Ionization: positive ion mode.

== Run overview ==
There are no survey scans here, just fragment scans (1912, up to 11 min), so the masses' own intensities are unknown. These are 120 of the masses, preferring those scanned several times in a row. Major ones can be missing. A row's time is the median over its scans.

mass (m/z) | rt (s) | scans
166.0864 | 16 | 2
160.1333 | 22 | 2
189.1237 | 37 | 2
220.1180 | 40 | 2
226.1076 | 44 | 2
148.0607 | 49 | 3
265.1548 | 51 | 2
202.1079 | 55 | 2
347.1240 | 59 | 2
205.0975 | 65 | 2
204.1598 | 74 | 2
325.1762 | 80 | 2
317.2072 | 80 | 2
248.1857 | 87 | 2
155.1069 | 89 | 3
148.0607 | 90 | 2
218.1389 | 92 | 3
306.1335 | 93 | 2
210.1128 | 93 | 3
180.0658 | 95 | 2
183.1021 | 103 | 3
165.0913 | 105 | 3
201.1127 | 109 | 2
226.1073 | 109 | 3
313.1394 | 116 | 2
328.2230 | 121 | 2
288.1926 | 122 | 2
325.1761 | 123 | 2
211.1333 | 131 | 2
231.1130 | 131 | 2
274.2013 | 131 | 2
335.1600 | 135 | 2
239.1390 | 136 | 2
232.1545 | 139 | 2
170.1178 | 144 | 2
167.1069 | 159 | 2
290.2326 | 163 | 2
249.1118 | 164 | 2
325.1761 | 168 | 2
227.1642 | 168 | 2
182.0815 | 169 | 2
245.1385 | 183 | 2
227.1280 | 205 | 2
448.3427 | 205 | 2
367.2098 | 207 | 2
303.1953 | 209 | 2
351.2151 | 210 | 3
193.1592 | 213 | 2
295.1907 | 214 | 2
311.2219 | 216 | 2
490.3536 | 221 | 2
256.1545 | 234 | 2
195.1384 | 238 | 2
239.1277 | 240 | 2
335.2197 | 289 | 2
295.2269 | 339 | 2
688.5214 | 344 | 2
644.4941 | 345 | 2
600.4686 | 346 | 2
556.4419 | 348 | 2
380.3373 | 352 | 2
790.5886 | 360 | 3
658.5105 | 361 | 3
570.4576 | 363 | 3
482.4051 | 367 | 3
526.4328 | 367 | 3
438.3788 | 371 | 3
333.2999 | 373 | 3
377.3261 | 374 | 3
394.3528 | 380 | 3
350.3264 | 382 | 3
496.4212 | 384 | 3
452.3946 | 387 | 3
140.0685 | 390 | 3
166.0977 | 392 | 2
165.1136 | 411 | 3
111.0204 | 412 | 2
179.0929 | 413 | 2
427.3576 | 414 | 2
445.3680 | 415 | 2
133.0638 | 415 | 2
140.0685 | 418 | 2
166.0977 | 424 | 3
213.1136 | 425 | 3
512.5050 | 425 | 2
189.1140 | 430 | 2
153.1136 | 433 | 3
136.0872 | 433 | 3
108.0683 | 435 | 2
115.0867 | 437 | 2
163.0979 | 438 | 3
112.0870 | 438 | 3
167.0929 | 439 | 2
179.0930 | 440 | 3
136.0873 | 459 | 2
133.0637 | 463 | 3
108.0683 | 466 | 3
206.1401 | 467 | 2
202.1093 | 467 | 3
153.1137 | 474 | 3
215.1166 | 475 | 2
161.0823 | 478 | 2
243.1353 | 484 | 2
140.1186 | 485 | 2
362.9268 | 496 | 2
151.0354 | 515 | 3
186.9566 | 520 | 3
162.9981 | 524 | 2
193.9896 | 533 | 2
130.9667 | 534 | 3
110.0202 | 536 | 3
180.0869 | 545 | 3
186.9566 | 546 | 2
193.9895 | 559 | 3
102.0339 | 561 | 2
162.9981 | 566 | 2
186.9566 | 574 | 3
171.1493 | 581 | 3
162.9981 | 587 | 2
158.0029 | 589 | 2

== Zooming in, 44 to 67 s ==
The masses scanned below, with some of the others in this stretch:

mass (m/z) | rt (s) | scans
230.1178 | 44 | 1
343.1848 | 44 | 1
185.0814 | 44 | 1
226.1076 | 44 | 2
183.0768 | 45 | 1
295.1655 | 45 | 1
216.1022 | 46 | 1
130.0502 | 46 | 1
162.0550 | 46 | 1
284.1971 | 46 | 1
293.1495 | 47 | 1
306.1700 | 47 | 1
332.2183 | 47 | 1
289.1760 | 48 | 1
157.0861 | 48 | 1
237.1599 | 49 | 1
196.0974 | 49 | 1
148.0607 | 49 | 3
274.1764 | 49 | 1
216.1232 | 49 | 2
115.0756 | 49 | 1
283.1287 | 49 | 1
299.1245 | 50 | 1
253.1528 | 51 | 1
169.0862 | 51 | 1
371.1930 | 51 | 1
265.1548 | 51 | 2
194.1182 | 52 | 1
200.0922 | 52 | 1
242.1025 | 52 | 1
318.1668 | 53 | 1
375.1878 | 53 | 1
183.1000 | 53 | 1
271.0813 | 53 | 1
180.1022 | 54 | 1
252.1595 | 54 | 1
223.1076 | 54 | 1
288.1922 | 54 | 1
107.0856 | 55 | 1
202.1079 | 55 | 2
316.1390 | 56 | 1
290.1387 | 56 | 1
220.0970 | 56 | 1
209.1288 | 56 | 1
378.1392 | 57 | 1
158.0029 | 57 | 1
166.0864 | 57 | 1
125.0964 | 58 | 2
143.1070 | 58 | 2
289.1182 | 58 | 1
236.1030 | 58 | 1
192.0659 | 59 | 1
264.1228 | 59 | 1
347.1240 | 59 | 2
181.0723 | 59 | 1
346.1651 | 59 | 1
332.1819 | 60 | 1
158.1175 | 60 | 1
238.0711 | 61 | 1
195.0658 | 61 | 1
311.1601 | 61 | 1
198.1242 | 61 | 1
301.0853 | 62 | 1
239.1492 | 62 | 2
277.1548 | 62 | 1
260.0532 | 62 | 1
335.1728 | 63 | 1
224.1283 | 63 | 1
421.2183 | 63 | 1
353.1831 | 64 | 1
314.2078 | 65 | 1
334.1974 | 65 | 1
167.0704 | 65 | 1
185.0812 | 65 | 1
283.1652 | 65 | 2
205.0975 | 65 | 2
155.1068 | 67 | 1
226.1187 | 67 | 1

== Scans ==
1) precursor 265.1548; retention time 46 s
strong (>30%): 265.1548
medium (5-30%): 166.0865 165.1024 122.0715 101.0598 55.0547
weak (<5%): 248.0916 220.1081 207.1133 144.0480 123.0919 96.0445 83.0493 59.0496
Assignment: The ion is C14H21N2O3+.
Peaks:
- 55.0547 = C4H7+
- 59.0496 = C3H7O+
- 83.0493 = C5H7O+
- 96.0445 = C5H6NO+
- 101.0598 = C5H9O2+
- 123.0919 = C7H11N2+
- 165.1024 = C9H13N2O+
- 166.0865 = C9H12NO2+ loss of C5H9NO
- 207.1133 = C11H15N2O2+ loss of C3H6O
- 265.1548 = C14H21N2O3+ (precursor)

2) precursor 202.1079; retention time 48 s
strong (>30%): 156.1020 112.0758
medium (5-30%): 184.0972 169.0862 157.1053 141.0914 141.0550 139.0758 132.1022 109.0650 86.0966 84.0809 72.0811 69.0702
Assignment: The ion is C9H16NO4+. Likely class: Carboxylic acids and derivatives.
Peaks:
- 69.0702 = C5H9+
- 72.0811 = C4H10N+
- 84.0809 = C5H10N+
- 86.0966 = C5H12N+
- 109.0650 = C7H9O+ loss of C2H7NO3
- 112.0758 = C6H10NO+ loss of C3H6O3
- 132.1022 = C6H14NO2+ loss of C3H2O2
- 139.0758 = C8H11O2+ loss of CH5NO2
- 141.0550 = C7H9O3+ loss of C2H7NO
- 141.0914 = C8H13O2+ loss of CH3NO2
- 156.1020 = C8H14NO2+ loss of CH2O2
- 184.0972 = C9H14NO3+ loss of H2O

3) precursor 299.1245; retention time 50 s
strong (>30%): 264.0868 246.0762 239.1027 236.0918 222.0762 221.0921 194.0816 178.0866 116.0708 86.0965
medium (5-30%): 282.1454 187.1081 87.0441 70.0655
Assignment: Ion formula probably C13H19N2O6+.
Ranked candidates for C13H15NO6 [M+NH4]+:
- O=C(O)CCc1cc(O)c2n(c1=O)C(C(=O)O)CCC2, p=0.16
- other, p=0.84
Peaks:
- 70.0655 = C4H8N+
- 86.0965 = C5H12N+
- 87.0441 = C4H7O2+
- 116.0708 = C5H10NO2+
- 178.0866 = C10H12NO2+
- 187.1081 = C8H15N2O3+
- 194.0816 = C10H12NO3+
- 221.0921 = C11H13N2O3+ loss of C2H6O3
- 222.0762 = C11H12NO4+ loss of C2H7NO2
- 236.0918 = C12H14NO4+ loss of CH5NO2
- 239.1027 = C11H15N2O4+ loss of C2H4O2
- 246.0762 = C13H12NO4+ loss of 2 H2O + NH3
- 264.0868 = C13H14NO5+ loss of H2O + NH3

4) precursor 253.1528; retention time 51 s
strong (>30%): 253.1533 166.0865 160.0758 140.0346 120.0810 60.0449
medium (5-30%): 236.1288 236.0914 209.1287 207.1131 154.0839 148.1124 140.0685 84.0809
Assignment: Likely formula C11H22N2O3 ([M+Na]+, ion C11H22N2NaO3+). Likely class: Carboxylic acids and derivatives.
Ranked candidates for C11H22N2O3 [M+Na]+:
- ValylIsoleucine, CCC(C)C(NC(=O)C(N)C(C)C)C(=O)O, p=0.04
- Valylleucine, CC(C)CC(NC(=O)C(N)C(C)C)C(=O)O, p=0.04
- H-Ile-Val-OH, CCC(C)C(N)C(=O)NC(C(=O)O)C(C)C, p=0.03
- Leucylvaline, CC(C)CC(N)C(=O)NC(C(=O)O)C(C)C, p=0.03
- other, p=0.86
Peaks:
- 60.0449 = C2H6NO+
- 84.0809 = C5H10N+
- 120.0810 = C8H10N+
- 140.0685 = C5H11NNaO2+
- 148.1124 = C10H14N+
- 154.0839 = C6H13NNaO2+ loss of C5H9NO
- 166.0865 = C9H12NO2+
- 253.1533 = C11H22N2NaO3+ (precursor)

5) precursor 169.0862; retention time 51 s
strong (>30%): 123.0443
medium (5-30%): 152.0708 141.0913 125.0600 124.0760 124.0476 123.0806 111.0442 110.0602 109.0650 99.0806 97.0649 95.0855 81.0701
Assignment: Likely formula C9H12O3 ([M+H]+, ion C9H13O3+).
Peaks:
- 81.0701 = C6H9+ loss of C3H4O3
- 95.0855 = C7H11+ loss of C2H2O3
- 97.0649 = C6H9O+ loss of C3H4O2
- 99.0806 = C6H11O+ loss of C3H2O2
- 109.0650 = C7H9O+ loss of C2H4O2
- 111.0442 = C6H7O2+ loss of C3H6O
- 123.0443 = C7H7O2+ loss of C2H6O
- 123.0806 = C8H11O+ loss of CH2O2
- 125.0600 = C7H9O2+ loss of C2H4O
- 141.0913 = C8H13O2+ loss of CO

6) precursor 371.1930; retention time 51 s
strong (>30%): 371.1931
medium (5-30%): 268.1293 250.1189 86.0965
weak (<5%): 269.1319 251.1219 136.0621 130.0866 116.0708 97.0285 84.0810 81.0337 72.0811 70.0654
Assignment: Ion formula probably C16H27N4O6+. The call may need more than this one scan.
Peaks:
- 70.0654 = C4H8N+
- 72.0811 = C4H10N+
- 81.0337 = C5H5O+
- 84.0810 = C5H10N+
- 86.0965 = C5H12N+
- 97.0285 = C5H5O2+
- 116.0708 = C5H10NO2+
- 130.0866 = C6H12NO2+
- 250.1189 = C12H16N3O3+
- 268.1293 = C12H18N3O4+
- 371.1931 = C16H27N4O6+ (precursor)

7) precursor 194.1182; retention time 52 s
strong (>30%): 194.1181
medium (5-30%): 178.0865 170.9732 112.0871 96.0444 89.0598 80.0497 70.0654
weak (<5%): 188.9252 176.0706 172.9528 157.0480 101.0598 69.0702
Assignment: Ion formula probably C11H16NO2+. This scan alone may not settle the call.
Peaks:
- 69.0702 = C5H9+
- 70.0654 = C4H8N+
- 80.0497 = C5H6N+
- 96.0444 = C5H6NO+ loss of C6H10O
- 101.0598 = C5H9O2+ loss of C6H7N
- 178.0865 = C10H12NO2+ loss of CH4
- 194.1181 = C11H16NO2+ (precursor)

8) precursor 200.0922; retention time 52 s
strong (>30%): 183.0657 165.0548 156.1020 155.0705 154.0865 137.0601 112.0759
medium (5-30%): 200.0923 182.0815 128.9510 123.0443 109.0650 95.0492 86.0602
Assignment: The ion is C9H14NO4+.
Peaks:
- 86.0602 = C4H8NO+
- 95.0492 = C6H7O+
- 109.0650 = C7H9O+ loss of C2H5NO3
- 112.0759 = C6H10NO+ loss of C3H4O3
- 123.0443 = C7H7O2+ loss of C2H7NO2
- 137.0601 = C8H9O2+ loss of CH5NO2
- 154.0865 = C8H12NO2+ loss of CH2O2
- 155.0705 = C8H11O3+ loss of CH3NO
- 156.1020 = C8H14NO2+ loss of CO2
- 165.0548 = C9H9O3+ loss of H2O + NH3
- 182.0815 = C9H12NO3+ loss of H2O
- 183.0657 = C9H11O4+ loss of NH3
- 200.0923 = C9H14NO4+ (precursor)

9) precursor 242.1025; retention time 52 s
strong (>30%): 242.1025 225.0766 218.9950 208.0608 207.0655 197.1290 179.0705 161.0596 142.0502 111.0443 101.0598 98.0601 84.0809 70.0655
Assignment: Ion formula probably C11H16NO5+.
Peaks:
- 70.0655 = C4H8N+
- 84.0809 = C5H10N+
- 98.0601 = C5H8NO+
- 101.0598 = C5H9O2+
- 111.0443 = C6H7O2+
- 142.0502 = C6H8NO3+
- 161.0596 = C10H9O2+
- 179.0705 = C10H11O3+ loss of CH5NO2
- 207.0655 = C11H11O4+ loss of H2O + NH3
- 208.0608 = C10H10NO4+
- 225.0766 = C11H13O5+ loss of NH3
- 242.1025 = C11H16NO5+ (precursor)

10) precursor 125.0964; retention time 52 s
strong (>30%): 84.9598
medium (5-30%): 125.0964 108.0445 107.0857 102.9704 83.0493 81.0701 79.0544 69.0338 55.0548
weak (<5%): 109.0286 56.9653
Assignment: Likely formula C8H12O ([M+H]+, ion C8H13O+). Some main peaks are unassigned, so the spectrum may be mixed.

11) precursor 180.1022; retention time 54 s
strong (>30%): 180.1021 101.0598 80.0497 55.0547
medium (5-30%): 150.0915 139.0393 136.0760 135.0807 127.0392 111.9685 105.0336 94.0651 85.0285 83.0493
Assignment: The ion is C10H14NO2+.
Peaks:
- 55.0547 = C4H7+
- 80.0497 = C5H6N+
- 83.0493 = C5H7O+ loss of C5H7NO
- 85.0285 = C4H5O2+ loss of C6H9N
- 94.0651 = C6H8N+ loss of C4H6O2
- 101.0598 = C5H9O2+ loss of C5H5N
- 105.0336 = C7H5O+ loss of C3H9NO
- 135.0807 = C9H11O+ loss of CH3NO
- 136.0760 = C8H10NO+ loss of C2H4O
- 150.0915 = C9H12NO+ loss of CH2O
- 180.1021 = C10H14NO2+ (precursor)

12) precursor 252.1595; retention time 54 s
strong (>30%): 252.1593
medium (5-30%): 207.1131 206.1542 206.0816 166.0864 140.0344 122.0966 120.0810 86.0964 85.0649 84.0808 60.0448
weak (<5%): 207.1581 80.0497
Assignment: The ion is C14H22NO3+.
Peaks:
- 60.0448 = C2H6NO+
- 80.0497 = C5H6N+
- 84.0808 = C5H10N+
- 85.0649 = C5H9O+
- 86.0964 = C5H12N+
- 120.0810 = C8H10N+
- 122.0966 = C8H12N+
- 140.0344 = C6H6NO3+
- 166.0864 = C9H12NO2+ loss of C5H10O
- 206.1542 = C13H20NO+ loss of CH2O2
- 252.1593 = C14H22NO3+ (precursor)

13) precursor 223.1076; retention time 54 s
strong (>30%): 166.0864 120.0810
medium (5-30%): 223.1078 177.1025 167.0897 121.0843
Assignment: Neutral formula C11H14N2O3 ([M+H]+); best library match Glycyl-L-phenylalanine, SMILES c1ccc(CC(NC(=O)CN)C(=O)O)cc1. Belongs to Carboxylic acids and derivatives.
Peaks:
- 120.0810 = C8H10N+ phenylalanine immonium
- 166.0864 = C9H12NO2+ (*NC(Cc1ccccc1)C(=O)O)
- 177.1025 = C10H13N2O+ loss of CH2O2
- 223.1078 = C11H15N2O3+ (precursor)

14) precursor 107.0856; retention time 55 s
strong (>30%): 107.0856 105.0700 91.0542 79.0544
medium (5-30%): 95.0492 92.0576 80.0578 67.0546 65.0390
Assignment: The ion is C8H11+.
Peaks:
- 65.0390 = C5H5+ loss of C3H6
- 67.0546 = C5H7+ loss of C3H4
- 79.0544 = C6H7+ loss of C2H4
- 91.0542 = C7H7+ loss of CH4
- 107.0856 = C8H11+ (precursor)

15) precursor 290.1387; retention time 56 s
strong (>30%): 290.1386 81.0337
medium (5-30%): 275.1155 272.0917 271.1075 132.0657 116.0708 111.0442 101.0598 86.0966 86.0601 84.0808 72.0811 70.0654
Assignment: Ion formula probably C16H20NO4+.
Peaks:
- 70.0654 = C4H8N+
- 72.0811 = C4H10N+
- 81.0337 = C5H5O+
- 84.0808 = C5H10N+
- 86.0601 = C4H8NO+
- 86.0966 = C5H12N+
- 101.0598 = C5H9O2+
- 111.0442 = C6H7O2+
- 116.0708 = C5H10NO2+
- 132.0657 = C5H10NO3+
- 275.1155 = C15H17NO4+•
- 290.1386 = C16H20NO4+ (precursor)

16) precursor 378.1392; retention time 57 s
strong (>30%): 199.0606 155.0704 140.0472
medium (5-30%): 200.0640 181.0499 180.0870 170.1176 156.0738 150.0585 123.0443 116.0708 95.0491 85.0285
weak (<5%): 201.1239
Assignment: [M+NH4]+ of C15H20O10: Glucosyringic acid, COc1cc(C(=O)O)cc(OC)c1OC1OC(CO)C(O)C(O)C1O, or an isomer much like it. Likely class: Tannins.
Ranked candidates for C15H20O10 [M+NH4]+:
- Glucosyringic acid, COc1cc(C(=O)O)cc(OC)c1OC1OC(CO)C(O)C(O)C1O, p=0.40
- Benzoic acid + 1O, 2MeO, O-Hex, COc1cc(C(=O)OC2OC(CO)C(O)C(O)C2O)cc(OC)c1O, p=0.12
- other, p=0.48
Peaks:
- 85.0285 = C4H5O2+
- 95.0491 = C6H7O+
- 123.0443 = C7H7O2+
- 140.0472 = C7H8O3+•
- 155.0704 = C8H11O3+
- 170.1176 = C9H16NO2+
- 180.0870 = C6H14NO5+
- 181.0499 = C9H9O4+
- 199.0606 = C9H11O5+

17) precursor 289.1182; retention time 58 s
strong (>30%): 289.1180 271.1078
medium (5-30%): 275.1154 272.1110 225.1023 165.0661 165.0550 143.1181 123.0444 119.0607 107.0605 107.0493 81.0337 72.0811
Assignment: Likely formula C15H16N2O4 ([M+H]+, ion C15H17N2O4+). Likely class: Carboxylic acids and derivatives.
Peaks:
- 72.0811 = C4H10N+
- 81.0337 = C5H5O+
- 107.0493 = C7H7O+
- 107.0605 = C6H7N2+
- 119.0607 = C7H7N2+
- 123.0444 = C7H7O2+
- 165.0550 = C9H9O3+
- 165.0661 = C8H9N2O2+
- 225.1023 = C14H13N2O+ loss of CH2O2 + H2O
- 271.1078 = C15H15N2O3+ loss of H2O
- 289.1180 = C15H17N2O4+ (precursor)

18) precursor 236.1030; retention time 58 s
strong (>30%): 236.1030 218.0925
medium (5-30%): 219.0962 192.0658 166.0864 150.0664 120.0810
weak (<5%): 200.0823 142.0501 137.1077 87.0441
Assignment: Likely formula C11H13N3O3 ([M+H]+, ion C11H14N3O3+). Likely class: Carboxylic acids and derivatives.
Ranked candidates for C11H13N3O3 [M+H]+:
- 4-[(2-oxo-1,3-dihydrobenzimidazol-5-yl)amino]butanoic acid, O=C(O)CCCNc1ccc2[nH]c(=O)[nH]c2c1, p=0.49
- other, p=0.51
Peaks:
- 87.0441 = C4H7O2+
- 120.0810 = C8H10N+
- 137.1077 = C8H13N2+ loss of C3HNO3
- 142.0501 = C6H8NO3+ loss of C5H6N2
- 150.0664 = C7H8N3O+ loss of C4H6O2
- 166.0864 = C9H12NO2+ loss of C2H2N2O
- 192.0658 = C10H10NO3+ loss of CH4N2
- 200.0823 = C11H10N3O+ loss of 2 H2O
- 218.0925 = C11H12N3O2+ loss of H2O
- 236.1030 = C11H14N3O3+ (precursor)

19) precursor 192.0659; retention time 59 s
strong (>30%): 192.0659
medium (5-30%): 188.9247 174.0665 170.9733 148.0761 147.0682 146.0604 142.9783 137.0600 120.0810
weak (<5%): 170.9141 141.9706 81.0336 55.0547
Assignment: The ion is C10H10NO3+. Possibly formed in the source.
Peaks:
- 55.0547 = C4H7+
- 81.0336 = C5H5O+
- 120.0810 = C8H10N+ loss of C2O3
- 137.0600 = C8H9O2+ loss of C2HNO
- 146.0604 = C9H8NO+ loss of CH2O2
- 147.0682 = C9H9NO+•
- 148.0761 = C9H10NO+ loss of CO2
- 192.0659 = C10H10NO3+ (precursor)

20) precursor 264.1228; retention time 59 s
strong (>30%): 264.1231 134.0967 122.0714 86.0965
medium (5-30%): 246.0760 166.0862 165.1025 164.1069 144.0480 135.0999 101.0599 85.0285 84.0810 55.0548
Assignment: The ion is C14H18NO4+.
Peaks:
- 55.0548 = C4H7+
- 84.0810 = C5H10N+
- 85.0285 = C4H5O2+
- 86.0965 = C5H12N+
- 101.0599 = C5H9O2+
- 134.0967 = C9H12N+
- 164.1069 = C10H14NO+
- 166.0862 = C9H12NO2+ loss of C5H6O2
- 264.1231 = C14H18NO4+ (precursor)

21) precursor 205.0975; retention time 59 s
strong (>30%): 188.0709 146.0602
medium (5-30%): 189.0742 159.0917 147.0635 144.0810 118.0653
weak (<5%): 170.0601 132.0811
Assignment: Putatively Tryptophan (C11H12N2O2, [M+H]+): NC(Cc1c[nH]c2ccccc12)C(=O)O Alternative with the same formula: O=C(O)CNCc1c[nH]c2ccccc12. (Organoheterocyclic compounds / Indoles and derivatives).
Peaks:
- 118.0653 = C8H8N+ loss of C3H5NO2
- 132.0811 = C9H10N+ loss of C2H3NO2
- 144.0810 = C10H10N+ loss of CH3NO2
- 146.0602 = C9H8NO+ loss of C2H5NO
- 159.0917 = C10H11N2+ loss of CH2O2
- 170.0601 = C11H8NO+ loss of H2O + NH3
- 188.0709 = C11H10NO2+ loss of NH3

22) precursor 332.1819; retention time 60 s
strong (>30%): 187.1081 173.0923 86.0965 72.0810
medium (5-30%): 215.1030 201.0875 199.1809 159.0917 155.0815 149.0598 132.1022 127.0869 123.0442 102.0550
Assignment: Likely formula C14H25N3O6 ([M+H]+, ion C14H26N3O6+).
Ranked candidates for C14H25N3O6 [M+H]+:
- Asp-Val-Val, CC(C)C(NC(=O)C(NC(=O)C(N)CC(=O)O)C(C)C)C(=O)O, p=0.14
- other, p=0.86
Peaks:
- 72.0810 = C4H10N+
- 86.0965 = C5H12N+
- 102.0550 = C4H8NO2+
- 123.0442 = C7H7O2+
- 127.0869 = C6H11N2O+
- 132.1022 = C6H14NO2+
- 149.0598 = C9H9O2+
- 155.0815 = C7H11N2O2+
- 159.0917 = C10H11N2+
- 173.0923 = C7H13N2O3+
- 187.1081 = C8H15N2O3+
- 199.1809 = C11H23N2O+
- 201.0875 = C8H13N2O4+
- 215.1030 = C9H15N2O4+

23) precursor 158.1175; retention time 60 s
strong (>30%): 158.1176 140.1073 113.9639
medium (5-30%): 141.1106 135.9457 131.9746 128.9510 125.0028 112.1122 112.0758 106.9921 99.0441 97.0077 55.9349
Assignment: The ion is C8H16NO2+.
Peaks:
- 99.0441 = C5H7O2+ loss of C3H9N
- 112.0758 = C6H10NO+ loss of C2H6O
- 112.1122 = C7H14N+ loss of CH2O2
- 140.1073 = C8H14NO+ loss of H2O
- 158.1176 = C8H16NO2+ (precursor)

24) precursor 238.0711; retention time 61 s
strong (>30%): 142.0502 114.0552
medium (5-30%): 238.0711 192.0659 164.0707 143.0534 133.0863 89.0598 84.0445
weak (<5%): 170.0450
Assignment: Tentatively O=C(CN1C(=O)CCC1C(=O)O)c1ccco1 (C11H11NO5, [M+H]+). Likely class: Carboxylic acids and derivatives.
Ranked candidates for C11H11NO5 [M+H]+:
- O=C(CN1C(=O)CCC1C(=O)O)c1ccco1, p=0.70
- other, p=0.30
Peaks:
- 84.0445 = C4H6NO+
- 114.0552 = C5H8NO2+
- 142.0502 = C6H8NO3+ loss of C5H4O2
- 164.0707 = C9H10NO2+ loss of C2H2O3
- 170.0450 = C7H8NO4+ loss of C4H4O
- 192.0659 = C10H10NO3+ loss of CH2O2
- 238.0711 = C11H12NO5+ (precursor)

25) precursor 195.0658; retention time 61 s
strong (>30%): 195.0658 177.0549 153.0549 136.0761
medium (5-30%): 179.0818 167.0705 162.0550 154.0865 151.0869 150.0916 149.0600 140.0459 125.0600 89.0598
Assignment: Likely formula C10H10O4 ([M+H]+, ion C10H11O4+).

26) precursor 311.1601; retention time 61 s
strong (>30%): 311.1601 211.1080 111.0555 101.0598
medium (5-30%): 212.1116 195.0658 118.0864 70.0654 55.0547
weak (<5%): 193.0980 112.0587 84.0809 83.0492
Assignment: Ion formula probably C15H23N2O5+. This scan alone may not settle the call.
Peaks:
- 55.0547 = C4H7+
- 70.0654 = C4H8N+
- 83.0492 = C5H7O+
- 84.0809 = C5H10N+
- 101.0598 = C5H9O2+
- 111.0555 = C5H7N2O+
- 118.0864 = C5H12NO2+
- 193.0980 = C10H13N2O2+
- 195.0658 = C10H11O4+
- 211.1080 = C10H15N2O3+
- 311.1601 = C15H23N2O5+ (precursor)

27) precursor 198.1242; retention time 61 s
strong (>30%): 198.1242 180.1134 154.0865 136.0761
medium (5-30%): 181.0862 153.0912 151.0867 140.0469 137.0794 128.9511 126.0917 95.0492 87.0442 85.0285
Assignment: Candidate ion formulas, none certain: C9H16N3O2+, score 0.77. If right, neutral C9H15N3O2, [M+H]+. Under C9H16N3O2+: assigned product ions: 180.1134 C9H14N3O+, 154.0865 C8H12NO2+, 151.0867 C8H11N2O+, 136.0761 C8H10NO+, 126.0917 C7H12NO+, 95.0492 C6H7O+, 87.0442 C4H7O2+, 85.0285 C4H5O2+. Losses from the precursor: H2O to 180.1134.

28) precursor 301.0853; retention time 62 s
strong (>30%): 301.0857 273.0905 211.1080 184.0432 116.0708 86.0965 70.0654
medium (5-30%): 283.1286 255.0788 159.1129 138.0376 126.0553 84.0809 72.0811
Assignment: Likely formula C12H16N2O5S ([M+H]+, ion C12H17N2O5S+).
Peaks:
- 70.0654 = C4H8N+
- 72.0811 = C4H10N+
- 84.0809 = C5H10N+
- 86.0965 = C5H12N+
- 116.0708 = C5H10NO2+
- 126.0553 = C6H8NO2+
- 138.0376 = C7H8NS+
- 184.0432 = C8H10NO2S+
- 211.1080 = C10H15N2O3+ loss of C2H2O2S
- 273.0905 = C11H17N2O4S+ loss of CO
- 301.0857 = C12H17N2O5S+ (precursor)

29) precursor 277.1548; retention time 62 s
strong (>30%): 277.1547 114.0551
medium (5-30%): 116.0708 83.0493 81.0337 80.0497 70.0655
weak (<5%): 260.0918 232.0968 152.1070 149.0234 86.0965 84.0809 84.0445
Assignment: Tentatively O=C(O)C1CCCN1C(=O)CCCC[n+]1ccccc1 (C15H21N2O3, [M]+). Likely class: Carboxylic acids and derivatives. This scan alone may not settle the call.
Ranked candidates for C15H21N2O3 [M]+:
- O=C(O)C1CCCN1C(=O)CCCC[n+]1ccccc1, p=0.64
- other, p=0.36
Peaks:
- 70.0655 = C4H8N+
- 80.0497 = C5H6N+
- 81.0337 = C5H5O+
- 83.0493 = C5H7O+
- 84.0445 = C4H6NO+
- 84.0809 = C5H10N+
- 86.0965 = C5H12N+
- 114.0551 = C5H8NO2+
- 116.0708 = C5H10NO2+
- 149.0234 = C8H5O3+
- 152.1070 = C9H14NO+
- 232.0968 = C13H14NO3+ loss of C2H7N
- 277.1547 = C15H21N2O3+ (precursor)

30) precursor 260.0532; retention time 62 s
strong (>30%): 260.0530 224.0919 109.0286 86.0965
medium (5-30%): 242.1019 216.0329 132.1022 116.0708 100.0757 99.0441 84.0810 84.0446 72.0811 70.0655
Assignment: Comes out with scan 24, and the two masses fit one molecule, C11H11NO5, as [M+H]+ there and [M+Na]+ here. The ion is then C11H11NNaO5+.

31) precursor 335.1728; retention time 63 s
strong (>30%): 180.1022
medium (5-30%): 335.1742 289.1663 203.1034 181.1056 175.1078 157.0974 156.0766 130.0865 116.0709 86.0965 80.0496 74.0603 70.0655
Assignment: Candidate ion formulas, none certain: C16H23N4O4+, score 0.25. Small ions: 157.0974 C7H13N2O2+, 156.0766 C6H10N3O2+, 130.0865 C6H12NO2+, 116.0709 C5H10NO2+, 86.0965 C5H12N+, 80.0496 C5H6N+, 74.0603 C3H8NO+, 70.0655 C4H8N+. Possible markers: 70.0655 (proline immonium).

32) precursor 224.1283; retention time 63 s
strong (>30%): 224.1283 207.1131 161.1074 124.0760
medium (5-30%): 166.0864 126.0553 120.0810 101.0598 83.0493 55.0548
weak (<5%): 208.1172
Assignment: The ion is C12H18NO3+.

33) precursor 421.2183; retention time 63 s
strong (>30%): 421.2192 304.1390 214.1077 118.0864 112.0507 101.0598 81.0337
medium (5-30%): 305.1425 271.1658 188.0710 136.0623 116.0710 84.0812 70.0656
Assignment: Small ions: 136.0623 C5H6N5+, 118.0864 C5H12NO2+, 116.0710 C5H10NO2+, 112.0507 C4H6N3O+, 101.0598 C5H9O2+, 84.0812 C5H10N+, 81.0337 C5H5O+, 70.0656 C4H8N+. Possible markers: 136.0623 (protonated adenine), 84.0812 (lysine or pipecolate immonium).

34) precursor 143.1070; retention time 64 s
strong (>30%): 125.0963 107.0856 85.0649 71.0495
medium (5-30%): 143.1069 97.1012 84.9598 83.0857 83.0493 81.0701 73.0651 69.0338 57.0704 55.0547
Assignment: The ion is C8H15O2+.
Peaks:
- 55.0547 = C4H7+ loss of C4H8O2
- 57.0704 = C4H9+ loss of C4H6O2
- 69.0338 = C4H5O+ loss of C4H10O
- 71.0495 = C4H7O+ loss of C4H8O
- 73.0651 = C4H9O+ loss of C4H6O
- 81.0701 = C6H9+ loss of C2H6O2
- 83.0493 = C5H7O+ loss of C3H8O
- 83.0857 = C6H11+ loss of C2H4O2
- 85.0649 = C5H9O+ loss of C3H6O
- 97.1012 = C7H13+ loss of CH2O2
- 107.0856 = C8H11+ loss of 2 H2O
- 125.0963 = C8H13O+ loss of H2O
- 143.1069 = C8H15O2+ (precursor)

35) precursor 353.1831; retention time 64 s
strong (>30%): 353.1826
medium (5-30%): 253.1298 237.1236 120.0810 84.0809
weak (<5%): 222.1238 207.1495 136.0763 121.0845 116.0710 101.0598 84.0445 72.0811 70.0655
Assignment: Ion formula probably C16H25N4O5+. This ion alone may not settle the call.
Peaks:
- 70.0655 = C4H8N+
- 72.0811 = C4H10N+
- 84.0445 = C4H6NO+
- 84.0809 = C5H10N+
- 101.0598 = C5H9O2+
- 116.0710 = C5H10NO2+
- 120.0810 = C8H10N+
- 136.0763 = C8H10NO+
- 207.1495 = C12H19N2O+
- 222.1238 = C11H16N3O2+
- 237.1236 = C12H17N2O3+
- 253.1298 = C11H17N4O3+
- 353.1826 = C16H25N4O5+ (precursor)

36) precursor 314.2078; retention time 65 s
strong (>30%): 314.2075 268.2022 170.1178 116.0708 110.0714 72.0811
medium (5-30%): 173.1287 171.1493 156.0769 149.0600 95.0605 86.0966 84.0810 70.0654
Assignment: Likely formula C15H27N3O4 ([M+H]+, ion C15H28N3O4+).
Ranked candidates for C15H27N3O4 [M+H]+:
- Val-Val-Pro, CC(C)C(N)C(=O)NC(C(=O)N1CCCC1C(=O)O)C(C)C, p=0.16
- other, p=0.84
Peaks:
- 70.0654 = C4H8N+
- 72.0811 = C4H10N+
- 84.0810 = C5H10N+
- 86.0966 = C5H12N+
- 95.0605 = C5H7N2+
- 110.0714 = C5H8N3+
- 116.0708 = C5H10NO2+
- 149.0600 = C9H9O2+
- 156.0769 = C6H10N3O2+
- 170.1178 = C9H16NO2+
- 171.1493 = C9H19N2O+
- 173.1287 = C8H17N2O2+
- 268.2022 = C14H26N3O2+ loss of CH2O2
- 314.2075 = C15H28N3O4+ (precursor)

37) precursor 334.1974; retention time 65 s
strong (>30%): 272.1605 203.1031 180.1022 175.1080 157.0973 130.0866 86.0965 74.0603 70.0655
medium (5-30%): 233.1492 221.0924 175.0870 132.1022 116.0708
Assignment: Likely formula C14H27N3O6 ([M+H]+, ion C14H28N3O6+).
Peaks:
- 70.0655 = C4H8N+
- 74.0603 = C3H8NO+
- 86.0965 = C5H12N+
- 116.0708 = C5H10NO2+
- 130.0866 = C6H12NO2+
- 132.1022 = C6H14NO2+
- 157.0973 = C7H13N2O2+
- 175.0870 = C10H11N2O+
- 175.1080 = C7H15N2O3+
- 180.1022 = C10H14NO2+
- 203.1031 = C8H15N2O4+
- 221.0924 = C11H13N2O3+
- 233.1492 = C10H21N2O4+
- 272.1605 = C12H22N3O4+ loss of C2H6O2

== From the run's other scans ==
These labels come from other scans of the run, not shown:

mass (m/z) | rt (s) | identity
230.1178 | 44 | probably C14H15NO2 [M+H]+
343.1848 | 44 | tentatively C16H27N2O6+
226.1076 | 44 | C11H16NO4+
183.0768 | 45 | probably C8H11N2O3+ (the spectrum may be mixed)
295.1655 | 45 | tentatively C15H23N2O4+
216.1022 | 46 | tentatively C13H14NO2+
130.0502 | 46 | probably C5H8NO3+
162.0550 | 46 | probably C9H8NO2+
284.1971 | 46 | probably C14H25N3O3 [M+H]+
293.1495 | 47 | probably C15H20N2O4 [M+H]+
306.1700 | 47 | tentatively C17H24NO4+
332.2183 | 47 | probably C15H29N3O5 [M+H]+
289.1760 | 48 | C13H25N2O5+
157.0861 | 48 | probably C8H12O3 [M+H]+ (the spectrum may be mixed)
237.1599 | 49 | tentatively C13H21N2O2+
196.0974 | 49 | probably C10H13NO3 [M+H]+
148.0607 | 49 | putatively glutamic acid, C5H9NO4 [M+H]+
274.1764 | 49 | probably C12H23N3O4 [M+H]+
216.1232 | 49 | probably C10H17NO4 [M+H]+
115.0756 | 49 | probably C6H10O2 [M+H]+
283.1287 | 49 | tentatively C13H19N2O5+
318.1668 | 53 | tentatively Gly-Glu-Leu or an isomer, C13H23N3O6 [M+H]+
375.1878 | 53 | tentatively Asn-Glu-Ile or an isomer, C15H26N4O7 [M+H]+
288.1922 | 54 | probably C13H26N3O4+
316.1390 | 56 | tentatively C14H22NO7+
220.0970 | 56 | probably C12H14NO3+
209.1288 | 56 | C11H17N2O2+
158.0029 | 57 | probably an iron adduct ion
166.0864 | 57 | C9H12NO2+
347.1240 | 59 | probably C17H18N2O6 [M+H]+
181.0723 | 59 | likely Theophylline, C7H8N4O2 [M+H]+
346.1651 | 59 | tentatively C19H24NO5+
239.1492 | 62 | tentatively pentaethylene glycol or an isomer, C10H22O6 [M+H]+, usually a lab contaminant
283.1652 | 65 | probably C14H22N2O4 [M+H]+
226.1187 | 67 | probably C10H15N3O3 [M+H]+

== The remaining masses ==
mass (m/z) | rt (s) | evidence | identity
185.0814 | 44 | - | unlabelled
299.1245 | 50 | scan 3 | tentatively C13H19N2O6+
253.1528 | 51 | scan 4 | probably C11H22N2O3 [M+Na]+
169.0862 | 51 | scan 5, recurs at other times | probably C9H12O3 [M+H]+ (perhaps background, or a peak's tail)
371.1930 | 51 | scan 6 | tentatively C16H27N4O6+
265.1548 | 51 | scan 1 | C14H21N2O3+
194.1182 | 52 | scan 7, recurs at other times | tentatively C11H16NO2+ (perhaps background, or a peak's tail)
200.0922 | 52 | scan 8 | C9H14NO4+
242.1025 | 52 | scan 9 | tentatively C11H16NO5+
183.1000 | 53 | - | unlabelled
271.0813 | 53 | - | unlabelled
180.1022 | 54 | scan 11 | C10H14NO2+
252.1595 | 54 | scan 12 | C14H22NO3+
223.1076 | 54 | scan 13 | putatively Glycyl-L-phenylalanine, C11H14N2O3 [M+H]+
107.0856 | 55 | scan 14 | C8H11+
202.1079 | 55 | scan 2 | C9H16NO4+
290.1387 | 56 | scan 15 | tentatively C16H20NO4+
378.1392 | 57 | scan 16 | Glucosyringic acid or an isomer, C15H20O10 [M+NH4]+
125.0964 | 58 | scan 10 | probably C8H12O [M+H]+ (the spectrum may be mixed)
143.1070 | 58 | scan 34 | C8H15O2+
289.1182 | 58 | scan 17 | probably C15H16N2O4 [M+H]+
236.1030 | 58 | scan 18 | probably C11H13N3O3 [M+H]+
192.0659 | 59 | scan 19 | C10H10NO3+
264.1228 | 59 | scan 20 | C14H18NO4+
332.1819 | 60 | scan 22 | probably C14H25N3O6 [M+H]+
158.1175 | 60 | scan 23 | C8H16NO2+
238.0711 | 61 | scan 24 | tentatively O=C(CN1C(=O)CCC1C(=O)O)c1ccco1, C11H11NO5 [M+H]+
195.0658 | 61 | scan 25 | probably C10H10O4 [M+H]+
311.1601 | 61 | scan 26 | tentatively C15H23N2O5+
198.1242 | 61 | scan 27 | unlabelled
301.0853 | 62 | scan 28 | probably C12H16N2O5S [M+H]+
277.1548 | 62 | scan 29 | tentatively O=C(O)C1CCCN1C(=O)CCCC[n+]1ccccc1, C15H21N2O3 [M]+
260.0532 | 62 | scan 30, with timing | probably [M+Na]+ of the molecule that gives 238.0711 (tentatively O=C(CN1C(=O)CCC1C(=O)O)c1ccco1)
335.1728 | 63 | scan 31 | unlabelled
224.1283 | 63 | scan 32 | probably C12H18NO3+
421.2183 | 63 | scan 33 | unlabelled
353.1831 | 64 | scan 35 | tentatively C16H25N4O5+
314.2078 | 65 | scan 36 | probably C15H27N3O4 [M+H]+
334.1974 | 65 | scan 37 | probably C14H27N3O6 [M+H]+
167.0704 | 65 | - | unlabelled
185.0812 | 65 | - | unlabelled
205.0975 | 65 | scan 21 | putatively Tryptophan or an isomer, C11H12N2O2 [M+H]+
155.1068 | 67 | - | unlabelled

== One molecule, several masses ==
- At 61 s, 2 masses probably come from one molecule, tentatively O=C(CN1C(=O)CCC1C(=O)O)c1ccco1 (C11H11NO5): 238.0711 [M+H]+ and 260.0532 [M+Na]+.